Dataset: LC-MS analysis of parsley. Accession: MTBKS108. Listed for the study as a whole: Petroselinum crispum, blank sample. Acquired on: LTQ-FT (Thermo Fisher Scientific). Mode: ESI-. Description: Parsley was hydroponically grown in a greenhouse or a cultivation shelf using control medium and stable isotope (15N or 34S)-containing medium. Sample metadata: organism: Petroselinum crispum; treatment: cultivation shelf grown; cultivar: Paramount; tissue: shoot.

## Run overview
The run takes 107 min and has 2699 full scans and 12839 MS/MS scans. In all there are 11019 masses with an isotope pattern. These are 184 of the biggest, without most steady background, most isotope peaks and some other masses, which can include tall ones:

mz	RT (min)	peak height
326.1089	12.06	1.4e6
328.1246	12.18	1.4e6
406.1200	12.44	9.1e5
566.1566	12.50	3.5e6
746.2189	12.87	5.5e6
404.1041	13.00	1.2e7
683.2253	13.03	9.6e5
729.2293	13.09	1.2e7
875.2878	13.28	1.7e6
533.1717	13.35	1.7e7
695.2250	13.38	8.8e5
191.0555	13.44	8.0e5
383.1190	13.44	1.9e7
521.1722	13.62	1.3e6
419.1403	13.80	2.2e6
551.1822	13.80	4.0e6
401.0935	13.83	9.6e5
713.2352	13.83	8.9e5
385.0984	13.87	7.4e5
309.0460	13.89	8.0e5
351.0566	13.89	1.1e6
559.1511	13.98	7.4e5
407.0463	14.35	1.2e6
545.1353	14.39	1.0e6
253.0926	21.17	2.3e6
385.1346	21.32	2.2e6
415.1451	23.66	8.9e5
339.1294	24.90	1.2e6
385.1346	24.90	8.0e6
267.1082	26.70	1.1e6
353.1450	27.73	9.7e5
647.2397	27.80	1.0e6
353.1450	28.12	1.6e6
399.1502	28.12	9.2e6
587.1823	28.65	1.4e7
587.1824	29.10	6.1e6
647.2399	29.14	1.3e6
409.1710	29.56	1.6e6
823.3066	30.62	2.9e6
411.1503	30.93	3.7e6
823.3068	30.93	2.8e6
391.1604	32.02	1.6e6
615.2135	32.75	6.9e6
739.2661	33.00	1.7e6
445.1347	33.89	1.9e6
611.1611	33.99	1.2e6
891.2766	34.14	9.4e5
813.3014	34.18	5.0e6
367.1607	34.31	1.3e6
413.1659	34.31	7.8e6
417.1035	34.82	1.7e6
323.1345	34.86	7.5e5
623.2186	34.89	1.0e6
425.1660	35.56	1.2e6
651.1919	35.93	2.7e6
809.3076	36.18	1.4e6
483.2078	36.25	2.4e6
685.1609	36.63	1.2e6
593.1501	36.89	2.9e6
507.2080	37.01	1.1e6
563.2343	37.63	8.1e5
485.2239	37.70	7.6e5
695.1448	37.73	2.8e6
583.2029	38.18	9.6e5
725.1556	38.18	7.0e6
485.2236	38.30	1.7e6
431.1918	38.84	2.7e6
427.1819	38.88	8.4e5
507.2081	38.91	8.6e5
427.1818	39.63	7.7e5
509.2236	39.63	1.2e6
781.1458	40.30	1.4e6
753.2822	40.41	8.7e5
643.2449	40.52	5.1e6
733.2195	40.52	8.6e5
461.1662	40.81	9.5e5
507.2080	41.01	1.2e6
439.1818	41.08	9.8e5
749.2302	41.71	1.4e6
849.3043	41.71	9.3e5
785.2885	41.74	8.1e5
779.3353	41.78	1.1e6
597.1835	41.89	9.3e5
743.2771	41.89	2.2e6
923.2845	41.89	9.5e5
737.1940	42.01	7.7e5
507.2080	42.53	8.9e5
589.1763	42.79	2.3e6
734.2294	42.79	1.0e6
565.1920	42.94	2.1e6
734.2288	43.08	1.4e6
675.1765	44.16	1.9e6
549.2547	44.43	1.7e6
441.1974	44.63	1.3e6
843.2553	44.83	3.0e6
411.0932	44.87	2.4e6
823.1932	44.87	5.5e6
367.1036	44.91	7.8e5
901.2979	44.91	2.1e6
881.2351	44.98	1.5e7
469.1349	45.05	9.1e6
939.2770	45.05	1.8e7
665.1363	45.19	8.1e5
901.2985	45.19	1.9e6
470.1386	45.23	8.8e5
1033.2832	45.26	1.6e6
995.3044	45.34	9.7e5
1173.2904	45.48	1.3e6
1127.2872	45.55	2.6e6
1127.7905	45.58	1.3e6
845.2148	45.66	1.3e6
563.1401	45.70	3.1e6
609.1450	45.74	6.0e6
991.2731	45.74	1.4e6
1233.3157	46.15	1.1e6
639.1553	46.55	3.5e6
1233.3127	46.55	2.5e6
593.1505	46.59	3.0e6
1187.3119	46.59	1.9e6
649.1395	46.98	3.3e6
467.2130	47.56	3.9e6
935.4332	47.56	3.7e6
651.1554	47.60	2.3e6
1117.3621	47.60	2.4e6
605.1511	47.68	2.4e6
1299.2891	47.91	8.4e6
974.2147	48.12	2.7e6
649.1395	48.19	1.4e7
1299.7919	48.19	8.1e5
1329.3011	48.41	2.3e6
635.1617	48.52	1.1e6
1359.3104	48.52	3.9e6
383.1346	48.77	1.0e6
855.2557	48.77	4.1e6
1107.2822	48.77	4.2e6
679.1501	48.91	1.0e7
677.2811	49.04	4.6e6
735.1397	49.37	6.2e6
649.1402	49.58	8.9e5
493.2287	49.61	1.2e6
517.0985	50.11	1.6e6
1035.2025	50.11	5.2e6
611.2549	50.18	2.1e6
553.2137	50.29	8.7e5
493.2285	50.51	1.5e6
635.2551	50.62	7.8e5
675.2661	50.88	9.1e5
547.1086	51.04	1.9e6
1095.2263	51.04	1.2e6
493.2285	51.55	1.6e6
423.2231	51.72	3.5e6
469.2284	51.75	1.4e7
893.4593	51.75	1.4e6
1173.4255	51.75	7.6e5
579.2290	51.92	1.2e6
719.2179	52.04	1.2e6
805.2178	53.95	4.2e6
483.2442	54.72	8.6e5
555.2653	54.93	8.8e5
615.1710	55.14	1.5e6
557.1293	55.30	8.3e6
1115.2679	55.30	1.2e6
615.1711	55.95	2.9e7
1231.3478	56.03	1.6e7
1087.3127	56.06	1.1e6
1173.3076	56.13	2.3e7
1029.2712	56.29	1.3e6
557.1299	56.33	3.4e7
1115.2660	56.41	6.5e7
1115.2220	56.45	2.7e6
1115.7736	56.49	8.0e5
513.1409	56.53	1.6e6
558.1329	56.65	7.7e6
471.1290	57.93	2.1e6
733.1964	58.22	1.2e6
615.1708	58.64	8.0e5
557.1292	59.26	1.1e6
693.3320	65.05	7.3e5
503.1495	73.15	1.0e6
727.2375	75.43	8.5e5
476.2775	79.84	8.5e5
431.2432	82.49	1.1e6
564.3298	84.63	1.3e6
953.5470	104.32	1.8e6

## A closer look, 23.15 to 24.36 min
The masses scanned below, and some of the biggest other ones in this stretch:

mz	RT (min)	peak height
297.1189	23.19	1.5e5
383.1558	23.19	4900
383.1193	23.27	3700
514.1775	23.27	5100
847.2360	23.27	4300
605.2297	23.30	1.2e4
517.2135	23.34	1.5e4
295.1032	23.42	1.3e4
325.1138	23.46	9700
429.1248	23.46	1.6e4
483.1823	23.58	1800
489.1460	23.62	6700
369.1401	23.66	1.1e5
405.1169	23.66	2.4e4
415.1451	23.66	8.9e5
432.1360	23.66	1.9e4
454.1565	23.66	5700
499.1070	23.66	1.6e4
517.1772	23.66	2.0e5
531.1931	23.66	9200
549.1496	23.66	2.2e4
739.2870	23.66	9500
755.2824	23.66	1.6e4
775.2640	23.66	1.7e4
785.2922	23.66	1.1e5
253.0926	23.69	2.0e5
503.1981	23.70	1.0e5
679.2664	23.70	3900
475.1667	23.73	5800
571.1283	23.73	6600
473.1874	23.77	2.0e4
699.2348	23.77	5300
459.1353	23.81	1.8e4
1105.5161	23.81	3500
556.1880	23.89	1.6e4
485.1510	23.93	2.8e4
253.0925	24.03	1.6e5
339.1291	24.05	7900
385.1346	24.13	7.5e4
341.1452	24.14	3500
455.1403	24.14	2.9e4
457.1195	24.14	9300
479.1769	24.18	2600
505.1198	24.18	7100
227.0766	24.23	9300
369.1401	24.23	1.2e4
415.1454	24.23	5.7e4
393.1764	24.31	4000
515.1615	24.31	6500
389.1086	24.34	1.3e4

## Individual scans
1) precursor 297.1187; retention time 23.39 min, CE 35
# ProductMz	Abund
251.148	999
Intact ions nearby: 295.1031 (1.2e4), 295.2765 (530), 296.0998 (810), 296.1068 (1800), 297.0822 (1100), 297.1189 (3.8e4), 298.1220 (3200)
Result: The ion is C11H21O9-. A better scan would help confirm this. Much of the strong signal is not assigned to this ion.

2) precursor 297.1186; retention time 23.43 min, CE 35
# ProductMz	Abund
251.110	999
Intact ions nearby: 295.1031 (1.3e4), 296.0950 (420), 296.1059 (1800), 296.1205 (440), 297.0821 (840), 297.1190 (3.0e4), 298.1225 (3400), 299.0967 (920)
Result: Best ion formula, uncertain: C11H21O9-.

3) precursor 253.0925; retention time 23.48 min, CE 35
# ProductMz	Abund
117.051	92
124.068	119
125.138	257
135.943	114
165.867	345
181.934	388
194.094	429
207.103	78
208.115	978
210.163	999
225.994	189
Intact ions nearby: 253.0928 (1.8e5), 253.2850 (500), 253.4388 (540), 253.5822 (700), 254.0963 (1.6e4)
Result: Best ion formula, uncertain: C9H17O8-. Much of the strong signal is not assigned to this ion.

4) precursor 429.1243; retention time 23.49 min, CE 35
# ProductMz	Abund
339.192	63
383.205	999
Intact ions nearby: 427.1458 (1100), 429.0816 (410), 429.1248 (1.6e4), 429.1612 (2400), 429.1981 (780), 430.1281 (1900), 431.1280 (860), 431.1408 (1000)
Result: Best ion formula, uncertain: C15H25O14-. A better scan would help confirm this. Much of the strong signal is not assigned to this ion.

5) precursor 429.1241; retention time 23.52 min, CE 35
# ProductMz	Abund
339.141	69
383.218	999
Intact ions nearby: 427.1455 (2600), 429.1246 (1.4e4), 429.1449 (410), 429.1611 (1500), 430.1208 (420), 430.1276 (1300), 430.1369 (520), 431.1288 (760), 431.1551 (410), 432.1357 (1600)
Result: Best ion formula, uncertain: C15H25O14-. A better scan would help confirm this. Much of the strong signal is not assigned to this ion.

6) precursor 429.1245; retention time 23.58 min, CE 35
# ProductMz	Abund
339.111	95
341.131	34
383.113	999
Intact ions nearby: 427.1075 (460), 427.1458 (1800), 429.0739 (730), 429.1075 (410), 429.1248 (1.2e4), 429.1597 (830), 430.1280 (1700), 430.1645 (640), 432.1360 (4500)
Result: Best ion formula, uncertain: C15H25O14-. A better scan would help confirm this.

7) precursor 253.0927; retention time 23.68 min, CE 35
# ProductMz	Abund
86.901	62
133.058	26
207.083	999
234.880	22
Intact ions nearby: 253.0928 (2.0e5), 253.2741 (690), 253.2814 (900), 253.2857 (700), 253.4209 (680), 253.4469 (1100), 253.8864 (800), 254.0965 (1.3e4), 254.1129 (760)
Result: Best ion formula, uncertain: C9H17O8-. Much of the strong signal is not assigned to this ion.

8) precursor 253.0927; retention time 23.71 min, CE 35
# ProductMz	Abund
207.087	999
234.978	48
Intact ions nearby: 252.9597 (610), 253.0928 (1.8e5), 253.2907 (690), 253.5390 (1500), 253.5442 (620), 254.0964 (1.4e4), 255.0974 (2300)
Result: The ion is C9H17O8-. Confidence 0.96.
Peaks:
- 207.087 C8H15O6- (CH2O2 lost)

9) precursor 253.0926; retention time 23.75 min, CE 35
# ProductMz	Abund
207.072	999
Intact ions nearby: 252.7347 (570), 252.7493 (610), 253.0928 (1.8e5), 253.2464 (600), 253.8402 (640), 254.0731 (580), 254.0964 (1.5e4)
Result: The ion is C9H17O8-. A better scan would help confirm this. Much of the strong signal is not assigned to this ion.

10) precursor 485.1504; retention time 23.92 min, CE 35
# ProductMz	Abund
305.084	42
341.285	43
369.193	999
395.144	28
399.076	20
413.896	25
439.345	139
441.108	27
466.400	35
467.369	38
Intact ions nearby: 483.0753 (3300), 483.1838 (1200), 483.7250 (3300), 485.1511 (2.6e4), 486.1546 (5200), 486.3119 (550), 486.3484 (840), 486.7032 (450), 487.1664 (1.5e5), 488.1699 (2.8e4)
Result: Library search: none. Formula candidates: C23H25N4O6S- 0.08.

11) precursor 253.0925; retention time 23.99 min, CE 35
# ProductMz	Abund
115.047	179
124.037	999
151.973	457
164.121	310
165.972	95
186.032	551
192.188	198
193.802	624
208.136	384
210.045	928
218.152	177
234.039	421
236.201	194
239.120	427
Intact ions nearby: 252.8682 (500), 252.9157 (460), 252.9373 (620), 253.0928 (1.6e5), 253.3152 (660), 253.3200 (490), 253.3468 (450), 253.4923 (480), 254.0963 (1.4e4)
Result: Best ion formula, uncertain: C9H17O8-. Much of the strong signal is not assigned to this ion.

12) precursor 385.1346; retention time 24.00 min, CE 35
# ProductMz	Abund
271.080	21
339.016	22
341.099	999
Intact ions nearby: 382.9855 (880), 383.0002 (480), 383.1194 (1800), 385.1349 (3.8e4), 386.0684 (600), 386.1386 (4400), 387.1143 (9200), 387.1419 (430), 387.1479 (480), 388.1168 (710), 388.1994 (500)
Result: Best ion formula, uncertain: C14H25O12-. Another ion of the same compound would help confirm this. Much of the strong signal is not assigned to this ion.

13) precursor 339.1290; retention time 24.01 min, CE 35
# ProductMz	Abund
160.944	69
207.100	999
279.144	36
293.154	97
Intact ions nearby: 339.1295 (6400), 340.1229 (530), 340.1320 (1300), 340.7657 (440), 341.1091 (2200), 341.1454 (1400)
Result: The ion is C13H23O10-. A better scan would help confirm this. Much of the strong signal is not assigned to this ion.

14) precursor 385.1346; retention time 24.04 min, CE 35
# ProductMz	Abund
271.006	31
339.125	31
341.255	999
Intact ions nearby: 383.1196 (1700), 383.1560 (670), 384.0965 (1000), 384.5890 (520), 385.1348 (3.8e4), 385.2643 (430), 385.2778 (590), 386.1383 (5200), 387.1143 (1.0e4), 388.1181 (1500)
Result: Best ion formula, uncertain: C14H25O12-. Much of the strong signal is not assigned to this ion.

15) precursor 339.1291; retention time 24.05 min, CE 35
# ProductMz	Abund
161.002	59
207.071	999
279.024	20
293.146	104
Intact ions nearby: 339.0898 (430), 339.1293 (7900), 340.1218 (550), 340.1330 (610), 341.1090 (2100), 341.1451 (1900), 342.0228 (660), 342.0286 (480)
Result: The ion is C13H23O10-. A better scan would help confirm this.

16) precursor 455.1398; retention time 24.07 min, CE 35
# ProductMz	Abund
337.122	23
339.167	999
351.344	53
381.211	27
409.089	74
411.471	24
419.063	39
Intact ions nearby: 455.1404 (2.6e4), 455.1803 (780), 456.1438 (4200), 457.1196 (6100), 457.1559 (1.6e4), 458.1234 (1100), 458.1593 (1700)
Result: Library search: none. Formula candidates: C25H22F3N2OS- 0.43.

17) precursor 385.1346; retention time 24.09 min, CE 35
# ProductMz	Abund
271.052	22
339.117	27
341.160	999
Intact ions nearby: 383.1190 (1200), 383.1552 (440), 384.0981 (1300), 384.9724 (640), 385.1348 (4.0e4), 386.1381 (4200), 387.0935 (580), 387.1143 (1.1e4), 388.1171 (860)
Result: Best ion formula, uncertain: C14H25O12-. Another ion of the same compound would help confirm this. Much of the strong signal is not assigned to this ion.

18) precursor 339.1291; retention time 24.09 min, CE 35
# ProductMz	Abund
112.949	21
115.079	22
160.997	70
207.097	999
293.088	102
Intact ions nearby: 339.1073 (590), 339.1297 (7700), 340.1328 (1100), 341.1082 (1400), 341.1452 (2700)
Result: The ion is C13H23O10-. A better scan would help confirm this. Much of the strong signal is not assigned to this ion.

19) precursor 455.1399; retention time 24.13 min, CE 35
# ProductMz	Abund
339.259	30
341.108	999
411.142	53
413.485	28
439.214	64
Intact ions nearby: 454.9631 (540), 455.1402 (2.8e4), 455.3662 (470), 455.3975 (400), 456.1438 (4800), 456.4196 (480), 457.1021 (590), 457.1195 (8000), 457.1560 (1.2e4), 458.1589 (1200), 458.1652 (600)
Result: Best ion formula, uncertain: C17H27O14-. Confidence 0.62.
Peaks:
- 341.108 C12H21O11-

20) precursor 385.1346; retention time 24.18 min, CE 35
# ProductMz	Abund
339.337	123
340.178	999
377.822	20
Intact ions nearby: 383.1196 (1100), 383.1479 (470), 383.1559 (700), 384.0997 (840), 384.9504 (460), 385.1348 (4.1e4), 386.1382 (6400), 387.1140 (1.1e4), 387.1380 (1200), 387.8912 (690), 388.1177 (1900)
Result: Best ion formula, uncertain: C14H25O12-. Another ion of the same compound would help confirm this. Much of the strong signal is not assigned to this ion.

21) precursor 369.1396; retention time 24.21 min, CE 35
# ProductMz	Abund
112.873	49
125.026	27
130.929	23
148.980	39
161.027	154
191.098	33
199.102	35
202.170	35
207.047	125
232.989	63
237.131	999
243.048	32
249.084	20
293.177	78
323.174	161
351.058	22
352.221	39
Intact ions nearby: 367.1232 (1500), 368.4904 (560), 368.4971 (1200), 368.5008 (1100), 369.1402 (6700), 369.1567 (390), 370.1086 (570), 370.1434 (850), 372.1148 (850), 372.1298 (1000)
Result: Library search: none. Formula candidates: C19H21N4O2S- 0.09.

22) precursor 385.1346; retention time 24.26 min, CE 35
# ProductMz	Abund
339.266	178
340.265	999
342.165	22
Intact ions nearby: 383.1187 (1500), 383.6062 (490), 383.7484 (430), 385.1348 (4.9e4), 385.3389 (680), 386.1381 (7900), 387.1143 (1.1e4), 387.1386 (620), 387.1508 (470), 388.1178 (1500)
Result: Best ion formula, uncertain: C14H25O12-. Another ion of the same compound would help confirm this. Much of the strong signal is not assigned to this ion.

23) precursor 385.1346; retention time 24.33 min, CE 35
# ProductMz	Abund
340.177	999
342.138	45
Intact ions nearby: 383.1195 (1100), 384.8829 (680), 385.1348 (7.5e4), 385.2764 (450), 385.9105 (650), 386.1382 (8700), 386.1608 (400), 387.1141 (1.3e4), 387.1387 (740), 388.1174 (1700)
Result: Best ion formula, uncertain: C14H25O12-. Another ion of the same compound would help confirm this. Much of the strong signal is not assigned to this ion.

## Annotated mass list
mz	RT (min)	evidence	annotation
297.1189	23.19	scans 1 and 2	probably C11H21O9- (the spectrum may be mixed)
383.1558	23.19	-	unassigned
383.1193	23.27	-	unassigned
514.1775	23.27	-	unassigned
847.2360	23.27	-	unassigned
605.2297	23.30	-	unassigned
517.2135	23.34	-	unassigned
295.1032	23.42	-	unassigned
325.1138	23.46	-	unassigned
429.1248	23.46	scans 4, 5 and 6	tentatively C15H25O14- (the spectrum may be mixed)
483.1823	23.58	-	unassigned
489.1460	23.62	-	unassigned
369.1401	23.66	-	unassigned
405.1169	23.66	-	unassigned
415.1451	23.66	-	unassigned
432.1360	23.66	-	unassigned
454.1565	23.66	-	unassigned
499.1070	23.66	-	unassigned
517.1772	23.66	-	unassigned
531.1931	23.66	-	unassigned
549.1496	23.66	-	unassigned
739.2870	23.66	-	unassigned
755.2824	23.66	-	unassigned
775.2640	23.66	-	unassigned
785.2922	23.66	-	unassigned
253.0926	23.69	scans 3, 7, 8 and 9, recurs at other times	tentatively C9H17O8- (the spectrum may be mixed) (perhaps background, or a peak's tail)
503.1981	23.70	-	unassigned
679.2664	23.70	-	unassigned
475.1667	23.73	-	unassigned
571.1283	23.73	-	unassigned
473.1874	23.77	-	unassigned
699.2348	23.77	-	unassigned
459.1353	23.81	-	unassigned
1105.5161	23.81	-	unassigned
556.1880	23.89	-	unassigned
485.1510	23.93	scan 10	unassigned
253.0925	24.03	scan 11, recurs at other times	tentatively C9H17O8- (the spectrum may be mixed) (perhaps background, or a peak's tail)
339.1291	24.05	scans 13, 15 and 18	probably C13H23O10- (the spectrum may be mixed)
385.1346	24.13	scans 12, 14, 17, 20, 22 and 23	tentatively C14H25O12- (the spectrum may be mixed)
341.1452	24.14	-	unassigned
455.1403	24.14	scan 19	tentatively C17H27O14-
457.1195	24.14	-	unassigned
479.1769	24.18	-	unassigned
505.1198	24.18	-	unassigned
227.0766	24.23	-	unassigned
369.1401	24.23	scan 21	unassigned
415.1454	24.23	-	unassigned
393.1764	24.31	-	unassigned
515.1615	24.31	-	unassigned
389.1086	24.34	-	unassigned